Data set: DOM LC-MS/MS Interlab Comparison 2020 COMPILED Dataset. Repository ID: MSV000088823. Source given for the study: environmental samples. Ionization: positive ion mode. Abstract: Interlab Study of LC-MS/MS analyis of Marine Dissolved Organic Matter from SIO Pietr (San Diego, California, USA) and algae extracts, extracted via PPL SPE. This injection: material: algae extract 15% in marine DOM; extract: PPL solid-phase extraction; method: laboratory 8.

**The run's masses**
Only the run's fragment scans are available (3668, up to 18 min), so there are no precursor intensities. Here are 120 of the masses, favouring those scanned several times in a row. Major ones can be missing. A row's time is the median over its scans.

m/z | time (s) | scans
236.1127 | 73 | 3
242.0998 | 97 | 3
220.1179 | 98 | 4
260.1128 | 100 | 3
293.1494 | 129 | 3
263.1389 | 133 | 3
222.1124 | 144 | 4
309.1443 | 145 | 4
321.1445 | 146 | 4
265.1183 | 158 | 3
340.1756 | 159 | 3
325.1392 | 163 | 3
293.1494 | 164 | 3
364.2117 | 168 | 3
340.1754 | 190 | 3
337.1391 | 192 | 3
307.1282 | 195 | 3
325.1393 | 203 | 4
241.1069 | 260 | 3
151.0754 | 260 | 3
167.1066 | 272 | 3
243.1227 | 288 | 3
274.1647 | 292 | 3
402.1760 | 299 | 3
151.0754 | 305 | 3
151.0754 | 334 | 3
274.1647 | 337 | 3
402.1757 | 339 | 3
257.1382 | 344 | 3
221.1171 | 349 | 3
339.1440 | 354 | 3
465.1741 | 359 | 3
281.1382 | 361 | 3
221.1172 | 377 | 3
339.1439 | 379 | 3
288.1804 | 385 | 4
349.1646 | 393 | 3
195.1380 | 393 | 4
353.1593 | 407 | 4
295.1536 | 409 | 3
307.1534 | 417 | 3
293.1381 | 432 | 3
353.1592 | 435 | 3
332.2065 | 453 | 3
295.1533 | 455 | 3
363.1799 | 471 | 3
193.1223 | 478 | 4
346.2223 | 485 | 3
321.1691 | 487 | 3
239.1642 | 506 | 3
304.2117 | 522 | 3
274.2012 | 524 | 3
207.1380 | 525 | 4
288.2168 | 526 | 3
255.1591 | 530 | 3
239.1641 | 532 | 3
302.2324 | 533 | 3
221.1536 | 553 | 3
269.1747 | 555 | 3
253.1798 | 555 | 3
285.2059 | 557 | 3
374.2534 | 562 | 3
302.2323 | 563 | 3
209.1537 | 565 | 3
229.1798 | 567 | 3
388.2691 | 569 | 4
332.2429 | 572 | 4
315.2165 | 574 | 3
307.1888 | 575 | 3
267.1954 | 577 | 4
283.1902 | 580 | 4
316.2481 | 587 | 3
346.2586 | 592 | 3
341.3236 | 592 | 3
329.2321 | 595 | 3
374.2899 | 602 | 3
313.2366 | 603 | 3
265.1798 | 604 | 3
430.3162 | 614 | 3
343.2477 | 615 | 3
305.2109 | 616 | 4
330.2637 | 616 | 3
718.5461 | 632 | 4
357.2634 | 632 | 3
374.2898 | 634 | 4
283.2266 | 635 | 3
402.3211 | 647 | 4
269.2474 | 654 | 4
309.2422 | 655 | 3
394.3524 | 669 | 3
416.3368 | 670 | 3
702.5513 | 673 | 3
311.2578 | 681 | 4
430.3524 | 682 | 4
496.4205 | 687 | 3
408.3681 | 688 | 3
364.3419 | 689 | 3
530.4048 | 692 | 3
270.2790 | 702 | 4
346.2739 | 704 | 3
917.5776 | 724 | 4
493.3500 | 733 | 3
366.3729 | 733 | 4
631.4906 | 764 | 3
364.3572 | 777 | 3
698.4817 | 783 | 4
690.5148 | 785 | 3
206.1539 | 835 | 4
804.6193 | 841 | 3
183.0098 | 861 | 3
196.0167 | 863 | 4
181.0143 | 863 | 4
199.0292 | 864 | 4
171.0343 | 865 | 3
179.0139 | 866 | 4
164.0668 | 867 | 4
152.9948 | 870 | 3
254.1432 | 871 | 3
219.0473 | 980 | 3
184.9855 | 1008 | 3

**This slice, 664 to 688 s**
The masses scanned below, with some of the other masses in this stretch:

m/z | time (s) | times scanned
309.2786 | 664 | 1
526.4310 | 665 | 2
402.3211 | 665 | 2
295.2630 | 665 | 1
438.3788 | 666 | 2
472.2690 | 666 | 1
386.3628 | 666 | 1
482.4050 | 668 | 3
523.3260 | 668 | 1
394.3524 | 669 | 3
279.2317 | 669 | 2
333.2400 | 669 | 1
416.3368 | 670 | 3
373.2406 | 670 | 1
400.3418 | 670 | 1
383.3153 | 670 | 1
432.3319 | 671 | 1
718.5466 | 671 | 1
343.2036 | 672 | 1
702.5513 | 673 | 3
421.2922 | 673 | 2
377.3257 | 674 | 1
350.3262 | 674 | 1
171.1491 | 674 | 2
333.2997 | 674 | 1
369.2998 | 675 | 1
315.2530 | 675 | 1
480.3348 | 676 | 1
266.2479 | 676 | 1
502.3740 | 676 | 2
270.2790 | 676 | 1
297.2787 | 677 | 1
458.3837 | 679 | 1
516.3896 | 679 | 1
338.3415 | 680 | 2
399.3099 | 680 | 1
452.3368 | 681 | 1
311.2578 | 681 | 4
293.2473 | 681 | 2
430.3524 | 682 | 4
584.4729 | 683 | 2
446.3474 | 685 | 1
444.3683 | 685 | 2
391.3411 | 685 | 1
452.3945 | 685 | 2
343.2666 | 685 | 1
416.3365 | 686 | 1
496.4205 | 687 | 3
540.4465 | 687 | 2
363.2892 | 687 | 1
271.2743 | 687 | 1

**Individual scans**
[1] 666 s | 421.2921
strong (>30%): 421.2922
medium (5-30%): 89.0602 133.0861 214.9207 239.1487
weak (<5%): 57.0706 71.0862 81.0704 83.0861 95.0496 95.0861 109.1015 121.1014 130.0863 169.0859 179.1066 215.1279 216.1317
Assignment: Ion formula probably C23H42NaO5+. This ion alone may not settle the call. Estimated probability 0.76.
Peaks:
421.2922: precursor
215.1279: C11H19O4+
179.1066: C11H15O2+
169.0859: C9H13O3+
121.1014: C9H13+
109.1015: C8H13+
95.0861: C7H11+
95.0496: C6H7O+
83.0861: C6H11+
81.0704: C6H9+
71.0862: C5H11+
57.0706: C4H9+

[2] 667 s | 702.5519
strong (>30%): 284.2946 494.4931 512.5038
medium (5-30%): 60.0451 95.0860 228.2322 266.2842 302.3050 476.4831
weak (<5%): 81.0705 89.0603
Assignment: C39H76NO9+; most likely C39H75NO9 as [M+H]+. No structure assigned. Estimated probability 0.85. Likely class: Sphingolipids.
Peaks:
512.5038: C32H66NO3+
494.4931: C32H64NO2+
476.4831: C32H62NO+
284.2946: C18H38NO+
266.2842: C18H36N+
228.2322: C14H30NO+
95.0860: C7H11+
81.0705: C6H9+
60.0451: C2H6NO+

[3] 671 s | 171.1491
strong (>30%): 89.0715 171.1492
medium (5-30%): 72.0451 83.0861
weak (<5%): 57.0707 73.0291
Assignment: Likely 3-Cyclohexyl-1,1-dimethylurea, CN(C)C(=O)NC1CCCCC1 (C9H18N2O, [M+H]+). Estimated probability 0.73.
Structure candidates for C9H18N2O [M+H]+, most likely first:
3-Cyclohexyl-1,1-dimethylurea, CN(C)C(=O)NC1CCCCC1 (73%)
something else (27%)
Peaks:
171.1492: precursor
89.0715: C3H9N2O+ (loss of C6H10)
83.0861: C6H11+ (piece *C1CCCCC1)
72.0451: C3H6NO+ (loss of C6H13N)
57.0707: C4H9+

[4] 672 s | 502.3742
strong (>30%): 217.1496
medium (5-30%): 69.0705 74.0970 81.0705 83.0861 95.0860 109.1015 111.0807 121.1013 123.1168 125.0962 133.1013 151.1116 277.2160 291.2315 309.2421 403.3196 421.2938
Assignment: Ion formula probably C27H52NO7+. This scan alone may not settle the call. Estimated probability 0.83.
Peaks:
309.2421: C19H33O3+
151.1116: C10H15O+
133.1013: C10H13+
125.0962: C8H13O+
123.1168: C9H15+
121.1013: C9H13+
111.0807: C7H11O+
109.1015: C8H13+
95.0860: C7H11+
83.0861: C6H11+
81.0705: C6H9+
69.0705: C5H9+

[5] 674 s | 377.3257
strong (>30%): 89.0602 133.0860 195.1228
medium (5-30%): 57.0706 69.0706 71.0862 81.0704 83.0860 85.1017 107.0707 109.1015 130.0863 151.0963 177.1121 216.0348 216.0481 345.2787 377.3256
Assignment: [M+H]+ of C21H44O5; a weak lead is 2-[2-[2-(2-tridecoxyethoxy)ethoxy]ethoxy]ethanol, CCCCCCCCCCCCCOCCOCCOCCOCCO or something close to it. Estimated probability 0.55. Likely class: Organooxygen compounds.
Peaks:
377.3256: precursor
195.1228: C8H19O5+
151.0963: C6H15O4+
109.1015: C8H13+
107.0707: C4H11O3+
85.1017: C6H13+
83.0860: C6H11+
81.0704: C6H9+
71.0862: C5H11+
69.0706: C5H9+
57.0706: C4H9+

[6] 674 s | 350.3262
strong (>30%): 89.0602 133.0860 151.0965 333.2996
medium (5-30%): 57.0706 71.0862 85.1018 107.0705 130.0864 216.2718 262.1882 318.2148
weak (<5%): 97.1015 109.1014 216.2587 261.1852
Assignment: [M+NH4]+ of C19H40O4; a weak lead is 2-[2-(2-tridecoxyethoxy)ethoxy]ethanol, CCCCCCCCCCCCCOCCOCCOCCO or something close to it. Estimated probability 0.51.
Structure candidates for C19H40O4 [M+NH4]+, most likely first:
2-[2-(2-tridecoxyethoxy)ethoxy]ethanol, CCCCCCCCCCCCCOCCOCCOCCO (35%)
2-[2-[2-(11-methyldodecoxy)ethoxy]ethoxy]ethanol, CC(C)CCCCCCCCCCOCCOCCOCCO (5%)
something else (60%)
Peaks:
333.2996: C19H41O4+ (loss of NH3)
151.0965: C6H15O4+
107.0705: C4H11O3+
85.1018: C6H13+
71.0862: C5H11+
57.0706: C4H9+

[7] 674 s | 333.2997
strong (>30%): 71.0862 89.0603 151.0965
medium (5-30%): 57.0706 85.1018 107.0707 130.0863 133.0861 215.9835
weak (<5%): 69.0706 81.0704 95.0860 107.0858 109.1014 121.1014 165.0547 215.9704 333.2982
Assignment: Appears at about the same time as scan 6, and the two masses fit one molecule, C19H40O4, as [M+NH4]+ there and [M+H]+ here. [M+H]+ of C19H40O4; a weak lead is 2-[2-(2-tridecoxyethoxy)ethoxy]ethanol, CCCCCCCCCCCCCOCCOCCOCCO or something close to it. Estimated probability 0.62. Likely class: Organooxygen compounds.
Peaks:
333.2982: precursor
151.0965: C6H15O4+
107.0707: C4H11O3+
95.0860: C7H11+
85.1018: C6H13+
71.0862: C5H11+
57.0706: C4H9+

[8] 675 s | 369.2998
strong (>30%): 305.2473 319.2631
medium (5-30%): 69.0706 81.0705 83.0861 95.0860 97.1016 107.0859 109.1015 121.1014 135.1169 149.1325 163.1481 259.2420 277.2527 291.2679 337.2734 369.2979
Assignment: The ion is C22H41O4+. Estimated probability 1.00. Likely class: Fatty Acyls.
Peaks:
369.2979: precursor
337.2734: C21H37O3+ (loss of CH4O)
319.2631: C21H35O2+
305.2473: C20H33O2+
277.2527: C19H33O+ (loss of C3H8O3)
259.2420: C19H31+
163.1481: C12H19+
149.1325: C11H17+
135.1169: C10H15+
121.1014: C9H13+
109.1015: C8H13+
107.0859: C8H11+
97.1016: C7H13+
95.0860: C7H11+
83.0861: C6H11+
81.0705: C6H9+
69.0706: C5H9+

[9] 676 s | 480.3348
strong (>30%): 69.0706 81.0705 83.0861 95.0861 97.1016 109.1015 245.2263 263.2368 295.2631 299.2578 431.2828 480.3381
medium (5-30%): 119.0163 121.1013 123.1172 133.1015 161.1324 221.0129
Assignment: C24H50NO6S+; most likely C24H46O6S as [M+NH4]+. No structure assigned. Estimated probability 0.89.
Peaks:
480.3381: precursor
431.2828: C23H43O5S+
299.2578: C18H35O3+
295.2631: C19H35O2+
263.2368: C18H31O+
245.2263: C18H29+
161.1324: C12H17+
133.1015: C10H13+
123.1172: C9H15+
121.1013: C9H13+
119.0163: C4H7O2S+
109.1015: C8H13+
97.1016: C7H13+
95.0861: C7H11+
83.0861: C6H11+
81.0705: C6H9+
69.0706: C5H9+

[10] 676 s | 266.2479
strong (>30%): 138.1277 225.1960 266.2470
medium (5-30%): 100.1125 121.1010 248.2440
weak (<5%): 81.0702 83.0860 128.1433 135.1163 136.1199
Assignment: The ion is C17H32NO+. This scan alone may not settle the call.

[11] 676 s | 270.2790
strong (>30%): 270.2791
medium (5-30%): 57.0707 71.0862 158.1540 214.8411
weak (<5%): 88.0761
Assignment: C17H36NO+; most likely C17H35NO as [M+H]+. No structure assigned. Estimated probability 0.94.
Structure candidates for C17H35NO [M+H]+, most likely first:
N,N-bis(2-ethylhexyl)formamide, CCCCC(CC)CN(C=O)CC(CC)CCCC (28%)
N,N-dioctylformamide, CCCCCCCCN(C=O)CCCCCCCC (6%)
N-octylnonanamide, CCCCCCCCNC(=O)CCCCCCCC (4%)
something else (62%)
Peaks:
270.2791: precursor
158.1540: C9H20NO+
88.0761: C4H10NO+
71.0862: C5H11+
57.0707: C4H9+

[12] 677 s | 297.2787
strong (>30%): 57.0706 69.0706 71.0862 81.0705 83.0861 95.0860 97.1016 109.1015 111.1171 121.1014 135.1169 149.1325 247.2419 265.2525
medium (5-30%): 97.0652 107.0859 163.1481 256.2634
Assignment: Tentatively the lipid FA 18:1 methyl ester (C19H36O2, [M+H]+). Estimated probability 0.65.
Peaks:
265.2525: C18H33O+ (loss of CH4O)
247.2419: C18H31+
163.1481: C12H19+
149.1325: C11H17+
135.1169: C10H15+
121.1014: C9H13+
111.1171: C8H15+
109.1015: C8H13+
107.0859: C8H11+
97.1016: C7H13+
97.0652: C6H9O+
95.0860: C7H11+
83.0861: C6H11+
81.0705: C6H9+
71.0862: C5H11+
69.0706: C5H9+
57.0706: C4H9+

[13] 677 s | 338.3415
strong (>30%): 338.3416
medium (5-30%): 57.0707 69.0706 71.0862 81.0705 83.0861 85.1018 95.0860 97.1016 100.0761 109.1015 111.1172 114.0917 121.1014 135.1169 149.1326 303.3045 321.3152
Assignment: C22H44NO+; most likely C22H43NO as [M+H]+. No structure assigned. Estimated probability 0.96. Likely class: Fatty Acyls.
Peaks:
338.3416: precursor
321.3152: C22H41O+ (loss of NH3)
303.3045: C22H39+ (loss of H2O + NH3)
149.1326: C11H17+
135.1169: C10H15+
121.1014: C9H13+
114.0917: C6H12NO+
111.1172: C8H15+
109.1015: C8H13+
100.0761: C5H10NO+
97.1016: C7H13+
95.0860: C7H11+
85.1018: C6H13+
83.0861: C6H11+
81.0705: C6H9+
71.0862: C5H11+
69.0706: C5H9+
57.0707: C4H9+

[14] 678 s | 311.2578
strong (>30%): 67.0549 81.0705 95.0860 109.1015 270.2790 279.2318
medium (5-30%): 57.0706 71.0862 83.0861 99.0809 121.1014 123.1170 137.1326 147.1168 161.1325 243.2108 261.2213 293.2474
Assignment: The ion is C19H35O3+. Estimated probability 1.00.
Peaks:
293.2474: C19H33O2+ (loss of H2O)
279.2318: C18H31O2+ (loss of CH4O)
261.2213: C18H29O+
243.2108: C18H27+
161.1325: C12H17+
147.1168: C11H15+
137.1326: C10H17+
123.1170: C9H15+
121.1014: C9H13+
109.1015: C8H13+
99.0809: C6H11O+
95.0860: C7H11+
83.0861: C6H11+
81.0705: C6H9+
71.0862: C5H11+
67.0549: C5H7+
57.0706: C4H9+

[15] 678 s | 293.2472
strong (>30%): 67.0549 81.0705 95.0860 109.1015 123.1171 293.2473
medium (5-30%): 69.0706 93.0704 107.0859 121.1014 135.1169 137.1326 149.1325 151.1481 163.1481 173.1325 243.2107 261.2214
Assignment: The ion is C19H33O2+. Estimated probability 1.00. Likely class: Fatty Acyls.
Peaks:
293.2473: precursor
261.2214: C18H29O+ (loss of CH4O)
243.2107: C18H27+
163.1481: C12H19+
151.1481: C11H19+
149.1325: C11H17+
137.1326: C10H17+
135.1169: C10H15+
123.1171: C9H15+
121.1014: C9H13+
109.1015: C8H13+
107.0859: C8H11+
95.0860: C7H11+
93.0704: C7H9+
81.0705: C6H9+
69.0706: C5H9+
67.0549: C5H7+

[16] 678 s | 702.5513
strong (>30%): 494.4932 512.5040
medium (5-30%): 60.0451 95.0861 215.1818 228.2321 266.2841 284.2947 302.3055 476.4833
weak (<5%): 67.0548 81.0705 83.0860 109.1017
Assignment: C39H76NO9+; most likely C39H75NO9 as [M+H]+. No structure assigned. Estimated probability 0.85. Likely class: Sphingolipids.
Peaks:
512.5040: C32H66NO3+
494.4932: C32H64NO2+
476.4833: C32H62NO+
302.3055: C18H40NO2+
284.2947: C18H38NO+
266.2841: C18H36N+
228.2321: C14H30NO+
95.0861: C7H11+
81.0705: C6H9+
60.0451: C2H6NO+

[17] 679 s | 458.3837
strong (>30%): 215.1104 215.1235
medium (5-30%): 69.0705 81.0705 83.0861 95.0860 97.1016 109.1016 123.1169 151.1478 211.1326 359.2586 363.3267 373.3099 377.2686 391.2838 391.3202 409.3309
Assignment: Ion formula probably C26H52NO5+. Estimated probability 0.56.
Peaks:
409.3309: C25H45O4+
373.3099: C25H41O2+
363.3267: C24H43O2+
211.1326: C12H19O3+
151.1478: C11H19+
123.1169: C9H15+
109.1016: C8H13+
97.1016: C7H13+
95.0860: C7H11+
83.0861: C6H11+
81.0705: C6H9+
69.0705: C5H9+

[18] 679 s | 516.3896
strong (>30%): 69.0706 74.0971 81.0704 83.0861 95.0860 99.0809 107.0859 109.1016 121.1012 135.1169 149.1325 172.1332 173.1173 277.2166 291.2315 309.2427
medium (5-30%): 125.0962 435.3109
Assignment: The ion is C28H54NO7+. Estimated probability 0.91.
Peaks:
435.3109: C26H43O5+
309.2427: C19H33O3+
277.2166: C18H29O2+
173.1173: C9H17O3+
172.1332: C9H18NO2+
149.1325: C11H17+
135.1169: C10H15+
125.0962: C8H13O+
121.1012: C9H13+
109.1016: C8H13+
107.0859: C8H11+
99.0809: C6H11O+
95.0860: C7H11+
83.0861: C6H11+
81.0704: C6H9+
69.0706: C5H9+

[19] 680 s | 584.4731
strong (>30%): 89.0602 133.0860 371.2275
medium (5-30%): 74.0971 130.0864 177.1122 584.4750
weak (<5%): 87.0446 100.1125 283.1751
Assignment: [M+NH4]+ of C30H62O9; a weak lead is CCCCCCCCCCCCCCOCCOCCOCCOCCOCCOCCOCCOCCO or something close to it. Estimated probability 0.58. Likely class: Organooxygen compounds.
Peaks:
584.4750: precursor
371.2275: C16H35O9+
283.1751: C12H27O7+
177.1122: C8H17O4+
133.0860: C6H13O3+
89.0602: C4H9O2+
87.0446: C4H7O2+

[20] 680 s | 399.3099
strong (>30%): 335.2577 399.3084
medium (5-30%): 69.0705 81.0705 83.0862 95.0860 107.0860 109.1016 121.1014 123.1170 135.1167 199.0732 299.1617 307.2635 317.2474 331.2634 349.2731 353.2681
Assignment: Losses from the precursor: C2H6O to 353.2681. Small ions: 135.1167 C10H15+, 123.1170 C9H15+, 121.1014 C9H13+, 109.1016 C8H13+, 107.0860 C8H11+, 95.0860 C7H11+, 83.0862 C6H11+, 81.0705 C6H9+, 69.0705 C5H9+.

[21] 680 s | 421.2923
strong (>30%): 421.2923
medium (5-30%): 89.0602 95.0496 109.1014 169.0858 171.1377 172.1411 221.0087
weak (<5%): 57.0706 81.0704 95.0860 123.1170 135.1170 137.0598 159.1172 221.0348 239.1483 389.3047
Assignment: Ion formula probably C23H42NaO5+. Estimated probability 0.75.
Peaks:
421.2923: precursor
171.1377: C10H19O2+
169.0858: C9H13O3+
159.1172: C12H15+
137.0598: C8H9O2+
135.1170: C10H15+
123.1170: C9H15+
109.1014: C8H13+
95.0860: C7H11+
95.0496: C6H7O+
81.0704: C6H9+
57.0706: C4H9+

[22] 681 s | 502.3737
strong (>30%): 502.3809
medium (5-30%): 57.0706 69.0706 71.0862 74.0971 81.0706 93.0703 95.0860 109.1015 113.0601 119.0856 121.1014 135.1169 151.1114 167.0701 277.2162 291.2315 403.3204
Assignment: Small ions: 135.1169 C10H15+, 121.1014 C9H13+, 119.0856 C9H11+, 113.0601 C6H9O2+, 109.1015 C8H13+, 95.0860 C7H11+, 93.0703 C7H9+, 81.0706 C6H9+, 71.0862 C5H11+, 69.0706 C5H9+.

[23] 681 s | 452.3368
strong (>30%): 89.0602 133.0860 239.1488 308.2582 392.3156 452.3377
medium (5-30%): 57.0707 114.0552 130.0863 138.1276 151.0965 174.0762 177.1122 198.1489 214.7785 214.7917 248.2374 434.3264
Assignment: Ion formula probably C26H46NO5+. Estimated probability 0.82.
Peaks:
452.3377: precursor
434.3264: C26H44NO4+ (loss of H2O)
392.3156: C24H42NO3+ (loss of C2H4O2)
308.2582: C19H34NO2+
248.2374: C17H30N+
198.1489: C11H20NO2+
174.0762: C7H12NO4+
151.0965: C6H15O4+
138.1276: C9H16N+
130.0863: C6H12NO2+
114.0552: C5H8NO2+
57.0707: C4H9+

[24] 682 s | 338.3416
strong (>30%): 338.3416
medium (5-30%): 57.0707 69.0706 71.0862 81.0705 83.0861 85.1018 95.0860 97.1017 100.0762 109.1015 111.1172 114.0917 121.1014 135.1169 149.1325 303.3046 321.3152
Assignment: C22H44NO+; most likely C22H43NO as [M+H]+. No structure assigned. Estimated probability 0.95. Likely class: Fatty Acyls.
Peaks:
338.3416: precursor
321.3152: C22H41O+ (loss of NH3)
303.3046: C22H39+ (loss of H2O + NH3)
149.1325: C11H17+
135.1169: C10H15+
121.1014: C9H13+
114.0917: C6H12NO+
111.1172: C8H15+
109.1015: C8H13+
100.0762: C5H10NO+
97.1017: C7H13+
95.0860: C7H11+
85.1018: C6H13+
83.0861: C6H11+
81.0705: C6H9+
71.0862: C5H11+
69.0706: C5H9+
57.0707: C4H9+

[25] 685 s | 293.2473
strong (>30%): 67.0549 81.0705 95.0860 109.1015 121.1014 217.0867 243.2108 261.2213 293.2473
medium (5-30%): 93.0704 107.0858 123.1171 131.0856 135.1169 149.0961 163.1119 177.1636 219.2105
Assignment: Tentatively the lipid FA 18:3 methyl ester (C19H32O2, [M+H]+). Estimated probability 0.57.
Peaks:
293.2473: precursor
261.2213: C18H29O+ (loss of CH4O)
243.2108: C18H27+
219.2105: C16H27+ (loss of C3H6O2)
177.1636: C13H21+
163.1119: C11H15O+
149.0961: C10H13O+
135.1169: C10H15+
131.0856: C10H11+
123.1171: C9H15+
121.1014: C9H13+
109.1015: C8H13+
107.0858: C8H11+
95.0860: C7H11+
93.0704: C7H9+
81.0705: C6H9+
67.0549: C5H7+

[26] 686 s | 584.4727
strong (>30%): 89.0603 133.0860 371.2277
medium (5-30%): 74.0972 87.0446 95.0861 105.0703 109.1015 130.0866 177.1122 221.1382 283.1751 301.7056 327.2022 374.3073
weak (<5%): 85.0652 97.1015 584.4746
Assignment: [M+NH4]+ of C30H62O9; a weak lead is CCCCCCCCCCCCCCOCCOCCOCCOCCOCCOCCOCCOCCO or something close to it. Estimated probability 0.56. Likely class: Organooxygen compounds.
Peaks:
584.4746: precursor
371.2277: C16H35O9+
327.2022: C14H31O8+
283.1751: C12H27O7+
221.1382: C10H21O5+
177.1122: C8H17O4+
133.0860: C6H13O3+
109.1015: C8H13+
105.0703: C8H9+
97.1015: C7H13+
95.0861: C7H11+
89.0603: C4H9O2+
87.0446: C4H7O2+
85.0652: C5H9O+

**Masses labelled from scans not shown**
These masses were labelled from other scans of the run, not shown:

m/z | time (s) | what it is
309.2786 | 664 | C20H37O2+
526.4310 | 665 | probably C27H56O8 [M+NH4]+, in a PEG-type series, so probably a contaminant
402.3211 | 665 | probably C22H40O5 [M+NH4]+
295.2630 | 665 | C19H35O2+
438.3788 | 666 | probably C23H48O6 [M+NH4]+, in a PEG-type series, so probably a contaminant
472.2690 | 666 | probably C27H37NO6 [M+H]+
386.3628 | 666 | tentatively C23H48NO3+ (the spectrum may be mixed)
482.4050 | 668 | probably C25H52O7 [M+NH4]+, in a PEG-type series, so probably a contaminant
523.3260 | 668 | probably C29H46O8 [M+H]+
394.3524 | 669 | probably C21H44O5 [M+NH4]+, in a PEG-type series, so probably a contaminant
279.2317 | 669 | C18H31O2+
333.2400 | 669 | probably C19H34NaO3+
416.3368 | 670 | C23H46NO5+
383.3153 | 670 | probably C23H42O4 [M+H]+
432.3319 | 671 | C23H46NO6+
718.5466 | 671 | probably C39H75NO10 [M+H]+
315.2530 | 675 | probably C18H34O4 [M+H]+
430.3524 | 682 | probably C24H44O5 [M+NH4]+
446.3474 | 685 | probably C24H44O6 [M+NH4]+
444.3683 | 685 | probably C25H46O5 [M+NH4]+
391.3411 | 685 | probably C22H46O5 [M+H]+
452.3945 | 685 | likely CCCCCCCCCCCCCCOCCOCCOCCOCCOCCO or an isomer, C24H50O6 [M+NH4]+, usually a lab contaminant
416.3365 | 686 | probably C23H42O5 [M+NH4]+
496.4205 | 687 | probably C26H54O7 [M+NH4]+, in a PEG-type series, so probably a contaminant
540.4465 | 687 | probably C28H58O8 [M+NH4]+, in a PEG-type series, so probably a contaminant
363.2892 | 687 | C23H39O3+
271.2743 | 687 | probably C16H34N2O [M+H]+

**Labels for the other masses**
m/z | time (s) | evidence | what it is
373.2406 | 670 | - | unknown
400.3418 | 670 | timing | probably [M+NH4]+ of the molecule that gives 383.3153 (C23H42O4)
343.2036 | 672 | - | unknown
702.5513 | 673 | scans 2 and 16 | probably C39H75NO9 [M+H]+
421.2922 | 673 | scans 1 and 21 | tentatively C23H42NaO5+
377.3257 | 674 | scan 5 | tentatively 2-[2-[2-(2-tridecoxyethoxy)ethoxy]ethoxy]ethanol or an isomer, C21H44O5 [M+H]+, usually a lab contaminant
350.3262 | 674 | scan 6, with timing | probably [M+NH4]+ of the molecule that gives 333.2997 (tentatively 2-[2-(2-tridecoxyethoxy)ethoxy]ethanol or an isomer), usually a lab contaminant
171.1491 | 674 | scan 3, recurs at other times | likely 3-Cyclohexyl-1,1-dimethylurea, C9H18N2O [M+H]+ (perhaps background, or a peak's tail)
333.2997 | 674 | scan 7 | tentatively 2-[2-(2-tridecoxyethoxy)ethoxy]ethanol or an isomer, C19H40O4 [M+H]+, usually a lab contaminant
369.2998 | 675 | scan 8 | C22H41O4+
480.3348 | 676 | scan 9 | probably C24H46O6S [M+NH4]+
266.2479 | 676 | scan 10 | probably C17H32NO+
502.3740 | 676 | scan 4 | tentatively C27H52NO7+, in a PEG-type series, so probably a contaminant
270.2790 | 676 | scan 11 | probably C17H35NO [M+H]+
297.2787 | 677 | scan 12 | tentatively FA 18:1 methyl ester, C19H36O2 [M+H]+
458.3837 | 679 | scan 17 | tentatively C26H52NO5+
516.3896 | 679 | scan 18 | C28H54NO7+
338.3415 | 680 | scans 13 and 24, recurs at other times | probably C22H43NO [M+H]+ (perhaps background, or a peak's tail)
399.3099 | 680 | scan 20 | unknown
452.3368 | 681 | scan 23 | tentatively C26H46NO5+
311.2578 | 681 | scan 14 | C19H35O3+
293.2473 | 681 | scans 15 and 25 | tentatively FA 18:3 methyl ester, C19H32O2 [M+H]+
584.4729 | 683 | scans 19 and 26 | tentatively CCCCCCCCCCCCCCOCCOCCOCCOCCOCCOCCOCCOCCO or an isomer, C30H62O9 [M+NH4]+, usually a lab contaminant
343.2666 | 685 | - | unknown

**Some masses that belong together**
- At 670 s, 2 masses probably come from one molecule, C23H42O4: 383.3153 [M+H]+ and 400.3418 [M+NH4]+.
- At 674 s, 2 masses probably come from one molecule, tentatively 2-[2-(2-tridecoxyethoxy)ethoxy]ethanol or an isomer (C19H40O4), usually a lab contaminant: 333.2997 [M+H]+ and 350.3262 [M+NH4]+.